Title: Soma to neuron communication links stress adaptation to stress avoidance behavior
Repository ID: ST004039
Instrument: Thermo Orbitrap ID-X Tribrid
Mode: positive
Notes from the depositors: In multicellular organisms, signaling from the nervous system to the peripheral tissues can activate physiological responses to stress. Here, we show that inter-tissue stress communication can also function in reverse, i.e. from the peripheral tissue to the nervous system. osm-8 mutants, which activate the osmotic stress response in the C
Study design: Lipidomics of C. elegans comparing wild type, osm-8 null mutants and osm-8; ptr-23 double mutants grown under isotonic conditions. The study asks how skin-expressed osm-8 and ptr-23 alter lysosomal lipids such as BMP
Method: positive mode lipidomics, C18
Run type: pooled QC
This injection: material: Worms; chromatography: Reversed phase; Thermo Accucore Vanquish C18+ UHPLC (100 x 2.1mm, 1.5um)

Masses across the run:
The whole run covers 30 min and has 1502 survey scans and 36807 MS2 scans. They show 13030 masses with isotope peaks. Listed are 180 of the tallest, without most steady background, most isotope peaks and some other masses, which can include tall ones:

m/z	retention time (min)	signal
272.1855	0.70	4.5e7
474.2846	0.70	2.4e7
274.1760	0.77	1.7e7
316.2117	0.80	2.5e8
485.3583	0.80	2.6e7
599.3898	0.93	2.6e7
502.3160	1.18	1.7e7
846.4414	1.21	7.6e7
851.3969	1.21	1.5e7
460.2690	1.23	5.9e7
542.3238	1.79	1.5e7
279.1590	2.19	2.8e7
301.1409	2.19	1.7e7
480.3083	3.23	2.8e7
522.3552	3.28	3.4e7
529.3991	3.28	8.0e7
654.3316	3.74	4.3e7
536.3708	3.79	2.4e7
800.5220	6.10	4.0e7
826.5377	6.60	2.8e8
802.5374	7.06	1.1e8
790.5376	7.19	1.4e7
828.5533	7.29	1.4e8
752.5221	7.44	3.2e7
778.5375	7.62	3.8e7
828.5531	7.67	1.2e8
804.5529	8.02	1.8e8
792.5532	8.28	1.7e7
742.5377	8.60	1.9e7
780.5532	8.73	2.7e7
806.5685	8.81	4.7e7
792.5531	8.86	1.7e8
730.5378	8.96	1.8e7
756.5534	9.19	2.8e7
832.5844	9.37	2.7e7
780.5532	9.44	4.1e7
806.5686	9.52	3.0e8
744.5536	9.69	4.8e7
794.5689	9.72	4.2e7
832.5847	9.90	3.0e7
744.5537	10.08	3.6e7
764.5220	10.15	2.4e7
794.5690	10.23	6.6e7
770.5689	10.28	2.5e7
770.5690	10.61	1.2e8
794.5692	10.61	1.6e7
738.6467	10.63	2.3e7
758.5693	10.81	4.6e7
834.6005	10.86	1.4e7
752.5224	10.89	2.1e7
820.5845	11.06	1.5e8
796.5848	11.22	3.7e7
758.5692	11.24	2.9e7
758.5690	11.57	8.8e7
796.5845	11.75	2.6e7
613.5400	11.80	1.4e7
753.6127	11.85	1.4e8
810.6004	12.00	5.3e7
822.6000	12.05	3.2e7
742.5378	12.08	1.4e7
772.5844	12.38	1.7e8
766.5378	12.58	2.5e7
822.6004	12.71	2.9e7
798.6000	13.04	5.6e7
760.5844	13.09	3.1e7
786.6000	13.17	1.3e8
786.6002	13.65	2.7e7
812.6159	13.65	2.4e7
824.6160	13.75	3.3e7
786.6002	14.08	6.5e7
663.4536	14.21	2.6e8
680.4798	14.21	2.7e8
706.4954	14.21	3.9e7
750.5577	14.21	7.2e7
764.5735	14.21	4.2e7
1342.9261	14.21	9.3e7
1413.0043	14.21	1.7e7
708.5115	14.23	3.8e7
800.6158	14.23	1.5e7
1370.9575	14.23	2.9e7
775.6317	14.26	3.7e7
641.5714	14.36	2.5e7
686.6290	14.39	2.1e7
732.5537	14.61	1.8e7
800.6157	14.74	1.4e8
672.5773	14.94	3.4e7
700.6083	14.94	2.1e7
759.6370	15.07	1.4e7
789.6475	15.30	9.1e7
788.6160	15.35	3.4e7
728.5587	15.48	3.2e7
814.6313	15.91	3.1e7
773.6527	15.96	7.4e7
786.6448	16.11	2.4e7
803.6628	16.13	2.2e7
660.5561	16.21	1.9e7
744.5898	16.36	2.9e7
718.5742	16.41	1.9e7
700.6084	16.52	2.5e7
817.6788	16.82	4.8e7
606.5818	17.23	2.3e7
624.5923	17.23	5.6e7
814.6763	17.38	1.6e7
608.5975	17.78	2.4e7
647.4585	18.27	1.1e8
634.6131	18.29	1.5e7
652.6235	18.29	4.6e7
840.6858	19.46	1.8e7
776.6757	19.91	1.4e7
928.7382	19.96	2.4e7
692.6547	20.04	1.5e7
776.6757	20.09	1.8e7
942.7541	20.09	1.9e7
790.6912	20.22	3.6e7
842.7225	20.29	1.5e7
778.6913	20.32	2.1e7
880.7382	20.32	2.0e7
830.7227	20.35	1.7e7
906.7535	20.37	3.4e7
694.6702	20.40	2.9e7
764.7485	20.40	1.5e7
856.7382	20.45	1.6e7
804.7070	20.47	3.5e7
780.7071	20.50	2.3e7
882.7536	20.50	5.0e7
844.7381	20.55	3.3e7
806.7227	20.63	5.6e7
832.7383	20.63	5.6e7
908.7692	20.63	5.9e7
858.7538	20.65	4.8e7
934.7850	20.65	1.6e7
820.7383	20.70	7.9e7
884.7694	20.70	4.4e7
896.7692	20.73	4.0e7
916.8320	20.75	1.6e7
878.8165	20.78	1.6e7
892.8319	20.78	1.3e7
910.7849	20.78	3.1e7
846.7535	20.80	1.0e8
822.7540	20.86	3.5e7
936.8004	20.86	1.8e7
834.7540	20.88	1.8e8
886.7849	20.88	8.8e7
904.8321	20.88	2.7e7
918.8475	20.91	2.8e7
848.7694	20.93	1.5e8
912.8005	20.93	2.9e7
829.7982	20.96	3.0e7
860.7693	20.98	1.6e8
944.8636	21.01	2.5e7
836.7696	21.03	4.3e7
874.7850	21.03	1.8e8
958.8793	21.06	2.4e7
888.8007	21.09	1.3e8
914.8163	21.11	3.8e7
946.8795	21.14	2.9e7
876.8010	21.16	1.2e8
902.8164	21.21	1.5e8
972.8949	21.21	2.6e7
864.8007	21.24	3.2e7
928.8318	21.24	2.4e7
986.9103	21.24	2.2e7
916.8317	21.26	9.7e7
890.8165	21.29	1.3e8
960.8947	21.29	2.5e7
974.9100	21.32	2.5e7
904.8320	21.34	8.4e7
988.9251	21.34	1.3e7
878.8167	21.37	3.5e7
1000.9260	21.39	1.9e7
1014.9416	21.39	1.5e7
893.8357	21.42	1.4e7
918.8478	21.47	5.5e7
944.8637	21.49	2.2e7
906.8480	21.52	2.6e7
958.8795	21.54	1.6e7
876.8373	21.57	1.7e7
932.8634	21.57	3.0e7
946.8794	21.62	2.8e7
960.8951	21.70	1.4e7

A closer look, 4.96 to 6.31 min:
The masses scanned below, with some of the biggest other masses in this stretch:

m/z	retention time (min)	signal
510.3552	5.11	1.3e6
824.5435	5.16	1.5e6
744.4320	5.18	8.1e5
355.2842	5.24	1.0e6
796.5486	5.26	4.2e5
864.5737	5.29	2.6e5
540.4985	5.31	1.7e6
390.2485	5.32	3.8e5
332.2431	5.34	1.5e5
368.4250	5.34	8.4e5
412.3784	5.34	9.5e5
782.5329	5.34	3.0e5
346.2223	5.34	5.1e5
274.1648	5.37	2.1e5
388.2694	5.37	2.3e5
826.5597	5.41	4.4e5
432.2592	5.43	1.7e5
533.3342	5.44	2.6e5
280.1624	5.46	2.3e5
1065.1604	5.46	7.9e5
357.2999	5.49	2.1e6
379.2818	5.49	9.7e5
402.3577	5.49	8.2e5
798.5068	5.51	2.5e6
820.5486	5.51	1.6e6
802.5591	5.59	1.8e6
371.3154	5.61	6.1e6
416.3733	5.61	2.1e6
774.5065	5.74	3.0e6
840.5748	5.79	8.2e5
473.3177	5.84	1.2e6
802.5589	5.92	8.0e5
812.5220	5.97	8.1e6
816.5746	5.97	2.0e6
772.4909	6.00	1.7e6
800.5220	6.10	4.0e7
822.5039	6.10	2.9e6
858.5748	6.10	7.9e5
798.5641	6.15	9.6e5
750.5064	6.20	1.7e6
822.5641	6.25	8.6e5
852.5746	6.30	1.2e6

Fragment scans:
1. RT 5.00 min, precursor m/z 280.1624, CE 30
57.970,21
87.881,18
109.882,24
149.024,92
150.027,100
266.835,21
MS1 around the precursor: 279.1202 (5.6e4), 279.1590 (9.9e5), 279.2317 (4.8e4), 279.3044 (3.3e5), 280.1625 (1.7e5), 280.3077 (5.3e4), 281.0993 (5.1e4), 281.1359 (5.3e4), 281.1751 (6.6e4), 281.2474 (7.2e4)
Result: Composition C16H23O4+; not identified further. The selected precursor is its M+1 isotope peak.

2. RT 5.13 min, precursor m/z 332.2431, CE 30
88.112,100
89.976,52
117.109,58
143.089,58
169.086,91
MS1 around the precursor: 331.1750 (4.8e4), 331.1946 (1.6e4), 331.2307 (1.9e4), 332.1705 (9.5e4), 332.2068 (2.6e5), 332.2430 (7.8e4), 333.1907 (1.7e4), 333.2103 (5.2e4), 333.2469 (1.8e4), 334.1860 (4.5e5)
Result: Tentative composition C17H34NO5+. This scan alone may not settle the call. Estimated probability 0.86. The spectrum may be mixed.
Annotated peaks: 88.112 = C5H14N+ | 169.086 = C9H13O3+

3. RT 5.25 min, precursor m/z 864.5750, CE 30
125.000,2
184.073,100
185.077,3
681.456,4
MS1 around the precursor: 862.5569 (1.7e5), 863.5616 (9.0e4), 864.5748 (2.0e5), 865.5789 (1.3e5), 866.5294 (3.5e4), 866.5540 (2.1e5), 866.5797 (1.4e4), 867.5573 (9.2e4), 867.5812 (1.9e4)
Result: [M+H]+ of C48H82NO10P; a weak lead is CCCCCC=CCC(O)C=CC=CCC=CCCCC(=O)OC(COC(=O)CCCCCCCCCCc1oc(CCC)c(C)c1C)COP(=O)([O-])OCC[N+](C)(C)C or something close to it. Estimated probability 0.51.
Annotated peaks: 184.073 = C5H15NO4P+

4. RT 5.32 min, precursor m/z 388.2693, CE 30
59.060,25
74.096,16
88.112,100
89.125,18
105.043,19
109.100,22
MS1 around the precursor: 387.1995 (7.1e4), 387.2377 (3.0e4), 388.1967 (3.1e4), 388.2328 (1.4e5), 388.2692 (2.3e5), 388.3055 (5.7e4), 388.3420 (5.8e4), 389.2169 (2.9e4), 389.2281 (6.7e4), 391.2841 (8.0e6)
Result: Tentative composition C20H38NO6+. This scan alone may not settle the call. Estimated probability 0.88. The spectrum may be mixed.
Annotated peaks: 74.096 = C4H12N+ | 88.112 = C5H14N+

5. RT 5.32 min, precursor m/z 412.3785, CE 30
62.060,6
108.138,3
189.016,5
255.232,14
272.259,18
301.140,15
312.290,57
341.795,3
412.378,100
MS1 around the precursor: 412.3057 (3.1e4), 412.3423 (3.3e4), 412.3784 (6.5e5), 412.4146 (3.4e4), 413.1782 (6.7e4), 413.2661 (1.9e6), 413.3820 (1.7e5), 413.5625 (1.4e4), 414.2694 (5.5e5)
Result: Ion C25H50NO3+, likely [M+H]+ of C25H49NO3; structure open. Estimated probability 0.84.
Ranked candidates for C25H49NO3 [M+H]+: CCCCCCCCCCCCCC(=O)OCCN1C(C)(C)CC(O)CC1(C)C (in silico), p=0.19 | none of these, p=0.81
Annotated peaks: 62.060 = C2H8NO+ | 255.232 = C16H31O2+ | 272.259 = C16H34NO2+ | 312.290 = C19H38NO2+ | 412.378 = precursor

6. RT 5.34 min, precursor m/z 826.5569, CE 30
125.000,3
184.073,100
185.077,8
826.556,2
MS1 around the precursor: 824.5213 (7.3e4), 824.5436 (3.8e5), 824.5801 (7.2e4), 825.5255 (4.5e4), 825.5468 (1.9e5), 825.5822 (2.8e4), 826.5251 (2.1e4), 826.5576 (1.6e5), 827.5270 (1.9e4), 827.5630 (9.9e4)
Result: Tentative composition C45H81NO10P+. Estimated probability 0.73.
Ranked candidates for C45H80NO10P [M+H]+: CCCCCCCCCCCCCCCCC(=O)OCC(COP(=O)([O-])OCC[N+](C)(C)C)OC(=O)CCCC=CCC1C=CC(=O)C1C=CC(O)CCCCC, p=0.13 | CCCCCCCCCCCCCCCCC(=O)OC(COC(=O)CCCC=CCC1C=CC(=O)C1C=CC(O)CCCCC)COP(=O)([O-])OCC[N+](C)(C)C, p=0.07 | none of these, p=0.80
Annotated peaks: 184.073 = C5H15NO4P+ | 826.556 = precursor

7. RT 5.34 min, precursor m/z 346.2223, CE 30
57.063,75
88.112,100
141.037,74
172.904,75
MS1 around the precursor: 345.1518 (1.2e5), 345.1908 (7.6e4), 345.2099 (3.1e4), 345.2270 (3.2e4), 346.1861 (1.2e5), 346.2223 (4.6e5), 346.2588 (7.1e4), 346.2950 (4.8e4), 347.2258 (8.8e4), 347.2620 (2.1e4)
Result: Tentative composition C17H32NO6+. This scan alone may not settle the call. Much of the strong signal is not assigned to this ion.

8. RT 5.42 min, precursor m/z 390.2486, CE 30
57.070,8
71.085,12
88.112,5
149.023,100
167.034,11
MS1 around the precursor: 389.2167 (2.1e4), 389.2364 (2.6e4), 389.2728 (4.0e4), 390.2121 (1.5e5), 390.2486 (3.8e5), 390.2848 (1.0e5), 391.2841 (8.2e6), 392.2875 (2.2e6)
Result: Low-mass fragments fit 88.112 C5H14N+, 71.085 C5H11+, 57.070 C4H9+. No confident formula. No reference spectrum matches.

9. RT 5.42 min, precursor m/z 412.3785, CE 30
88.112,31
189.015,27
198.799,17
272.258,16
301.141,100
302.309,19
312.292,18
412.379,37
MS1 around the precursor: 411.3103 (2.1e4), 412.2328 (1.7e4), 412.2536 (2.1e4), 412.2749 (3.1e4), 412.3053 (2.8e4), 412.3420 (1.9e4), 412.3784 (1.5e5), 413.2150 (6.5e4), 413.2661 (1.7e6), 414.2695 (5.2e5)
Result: Tentative composition C25H50NO3+. This scan alone may not settle the call. Much of the strong signal is not assigned to this ion. The spectrum may be mixed.

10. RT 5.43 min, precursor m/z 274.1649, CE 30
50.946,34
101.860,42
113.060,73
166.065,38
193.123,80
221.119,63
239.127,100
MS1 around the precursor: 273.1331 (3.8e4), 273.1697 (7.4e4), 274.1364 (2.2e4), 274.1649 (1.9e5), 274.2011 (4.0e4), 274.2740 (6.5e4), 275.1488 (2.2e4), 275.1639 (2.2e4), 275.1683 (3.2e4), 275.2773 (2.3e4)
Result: Composition C13H24NO5+; not identified further. This scan alone may not settle the call.

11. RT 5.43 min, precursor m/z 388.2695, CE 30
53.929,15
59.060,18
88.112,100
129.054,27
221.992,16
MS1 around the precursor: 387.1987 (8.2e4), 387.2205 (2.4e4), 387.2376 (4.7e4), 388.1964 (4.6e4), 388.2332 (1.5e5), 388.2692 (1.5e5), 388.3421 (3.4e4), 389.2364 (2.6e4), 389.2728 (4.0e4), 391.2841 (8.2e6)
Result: Tentative composition C20H38NO6+. This scan alone may not settle the call. Estimated probability 0.80. The spectrum may be mixed.
Annotated peaks: 129.054 = C6H9O3+

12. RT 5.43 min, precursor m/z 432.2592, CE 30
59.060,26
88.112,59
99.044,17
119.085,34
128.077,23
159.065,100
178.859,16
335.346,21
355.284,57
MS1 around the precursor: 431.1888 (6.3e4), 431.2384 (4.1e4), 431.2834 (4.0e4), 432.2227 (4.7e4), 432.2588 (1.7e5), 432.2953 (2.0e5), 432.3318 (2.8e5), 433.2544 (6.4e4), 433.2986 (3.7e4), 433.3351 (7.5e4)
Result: Low-mass fragments fit 159.065 C7H11O4+, 119.085 C9H11+, 99.044 C5H7O2+, 88.112 C5H14N+, 59.060 C2H7N2+. No confident formula. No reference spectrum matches. The spectrum may be mixed.

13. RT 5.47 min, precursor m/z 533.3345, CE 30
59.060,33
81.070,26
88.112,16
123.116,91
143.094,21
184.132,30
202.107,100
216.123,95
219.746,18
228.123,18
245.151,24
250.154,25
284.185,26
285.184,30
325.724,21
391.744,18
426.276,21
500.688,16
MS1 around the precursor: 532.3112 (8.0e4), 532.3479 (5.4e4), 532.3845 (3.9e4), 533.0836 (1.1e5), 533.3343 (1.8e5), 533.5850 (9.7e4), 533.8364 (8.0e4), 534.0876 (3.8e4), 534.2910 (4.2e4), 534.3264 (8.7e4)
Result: Low-mass fragments fit 123.116 C9H15+, 88.112 C5H14N+, 81.070 C6H9+, 59.060 C2H7N2+. No confident formula. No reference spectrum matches. The spectrum may be mixed.

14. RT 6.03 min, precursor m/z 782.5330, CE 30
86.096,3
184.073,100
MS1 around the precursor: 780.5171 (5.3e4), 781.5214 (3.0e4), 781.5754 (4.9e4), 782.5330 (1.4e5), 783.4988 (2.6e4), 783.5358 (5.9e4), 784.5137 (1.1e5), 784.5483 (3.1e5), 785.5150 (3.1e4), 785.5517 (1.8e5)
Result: Tentative composition C43H77NO9P+.
Annotated peaks: 184.073 = C5H15NO4P+

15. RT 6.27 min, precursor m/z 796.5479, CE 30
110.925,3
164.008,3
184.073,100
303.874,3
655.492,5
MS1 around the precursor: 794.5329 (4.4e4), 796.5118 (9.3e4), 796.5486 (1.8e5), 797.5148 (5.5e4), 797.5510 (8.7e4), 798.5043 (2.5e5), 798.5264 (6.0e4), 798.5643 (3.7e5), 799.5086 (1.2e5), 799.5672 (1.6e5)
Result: Ion C44H79NO9P+, likely [M+H]+ of C44H78NO9P; structure open. Estimated probability 0.72.
Annotated peaks: 184.073 = C5H15NO4P+ | 655.492 = C41H67O6+

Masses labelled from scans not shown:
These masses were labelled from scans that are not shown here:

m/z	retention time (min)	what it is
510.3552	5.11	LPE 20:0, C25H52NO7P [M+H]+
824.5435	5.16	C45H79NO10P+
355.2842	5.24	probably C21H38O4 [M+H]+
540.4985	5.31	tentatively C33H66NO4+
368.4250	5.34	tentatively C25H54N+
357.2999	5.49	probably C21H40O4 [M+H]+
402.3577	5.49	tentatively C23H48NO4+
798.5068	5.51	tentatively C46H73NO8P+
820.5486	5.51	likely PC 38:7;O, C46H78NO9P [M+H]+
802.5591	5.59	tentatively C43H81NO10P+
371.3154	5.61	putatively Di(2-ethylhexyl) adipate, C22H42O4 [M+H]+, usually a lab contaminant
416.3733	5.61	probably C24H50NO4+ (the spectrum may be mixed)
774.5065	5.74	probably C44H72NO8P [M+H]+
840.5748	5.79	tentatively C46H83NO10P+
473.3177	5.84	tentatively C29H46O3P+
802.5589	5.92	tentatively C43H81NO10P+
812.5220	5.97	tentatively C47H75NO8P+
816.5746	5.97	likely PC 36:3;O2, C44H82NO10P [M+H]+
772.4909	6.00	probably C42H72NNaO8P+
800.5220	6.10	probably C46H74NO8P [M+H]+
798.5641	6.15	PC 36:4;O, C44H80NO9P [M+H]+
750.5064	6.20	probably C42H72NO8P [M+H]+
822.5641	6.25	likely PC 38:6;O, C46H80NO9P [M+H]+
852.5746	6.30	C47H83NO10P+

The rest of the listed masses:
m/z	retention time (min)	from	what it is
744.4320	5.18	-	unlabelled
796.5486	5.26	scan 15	probably C44H78NO9P [M+H]+
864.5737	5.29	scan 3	tentatively CCCCCC=CCC(O)C=CC=CCC=CCCCC(=O)OC(COC(=O)CCCCCCCCCCc1oc(CCC)c(C)c1C)COP(=O)([O-])OCC[N+](C)(C)C or an isomer, C48H82NO10P [M+H]+
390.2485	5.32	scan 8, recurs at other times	unlabelled (perhaps background, or a peak's tail)
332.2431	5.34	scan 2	tentatively C17H34NO5+ (the spectrum may be mixed)
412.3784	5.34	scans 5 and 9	probably C25H49NO3 [M+H]+
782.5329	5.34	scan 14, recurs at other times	tentatively C43H77NO9P+ (perhaps background, or a peak's tail)
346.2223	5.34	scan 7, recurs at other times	tentatively C17H32NO6+ (the spectrum may be mixed) (perhaps background, or a peak's tail)
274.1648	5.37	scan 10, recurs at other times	probably C13H24NO5+ (perhaps background, or a peak's tail)
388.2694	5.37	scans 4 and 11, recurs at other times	tentatively C20H38NO6+ (the spectrum may be mixed) (perhaps background, or a peak's tail)
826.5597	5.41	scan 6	tentatively C45H81NO10P+
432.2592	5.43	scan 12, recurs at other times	unlabelled (perhaps background, or a peak's tail)
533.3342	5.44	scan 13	unlabelled
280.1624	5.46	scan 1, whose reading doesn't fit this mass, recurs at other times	unlabelled (perhaps background, or a peak's tail)
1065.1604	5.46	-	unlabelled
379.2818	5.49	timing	probably [M+Na]+ of the molecule that gives 357.2999 (C21H40O4)
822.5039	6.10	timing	probably [M+Na]+ of the molecule that gives 800.5220 (C46H74NO8P)
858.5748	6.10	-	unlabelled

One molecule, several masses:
- At 5.49 min, 2 masses probably come from one molecule, C21H40O4: 357.2999 [M+H]+ and 379.2818 [M+Na]+.
- At 6.10 min, 2 masses probably come from one molecule, C46H74NO8P: 800.5220 [M+H]+ and 822.5039 [M+Na]+.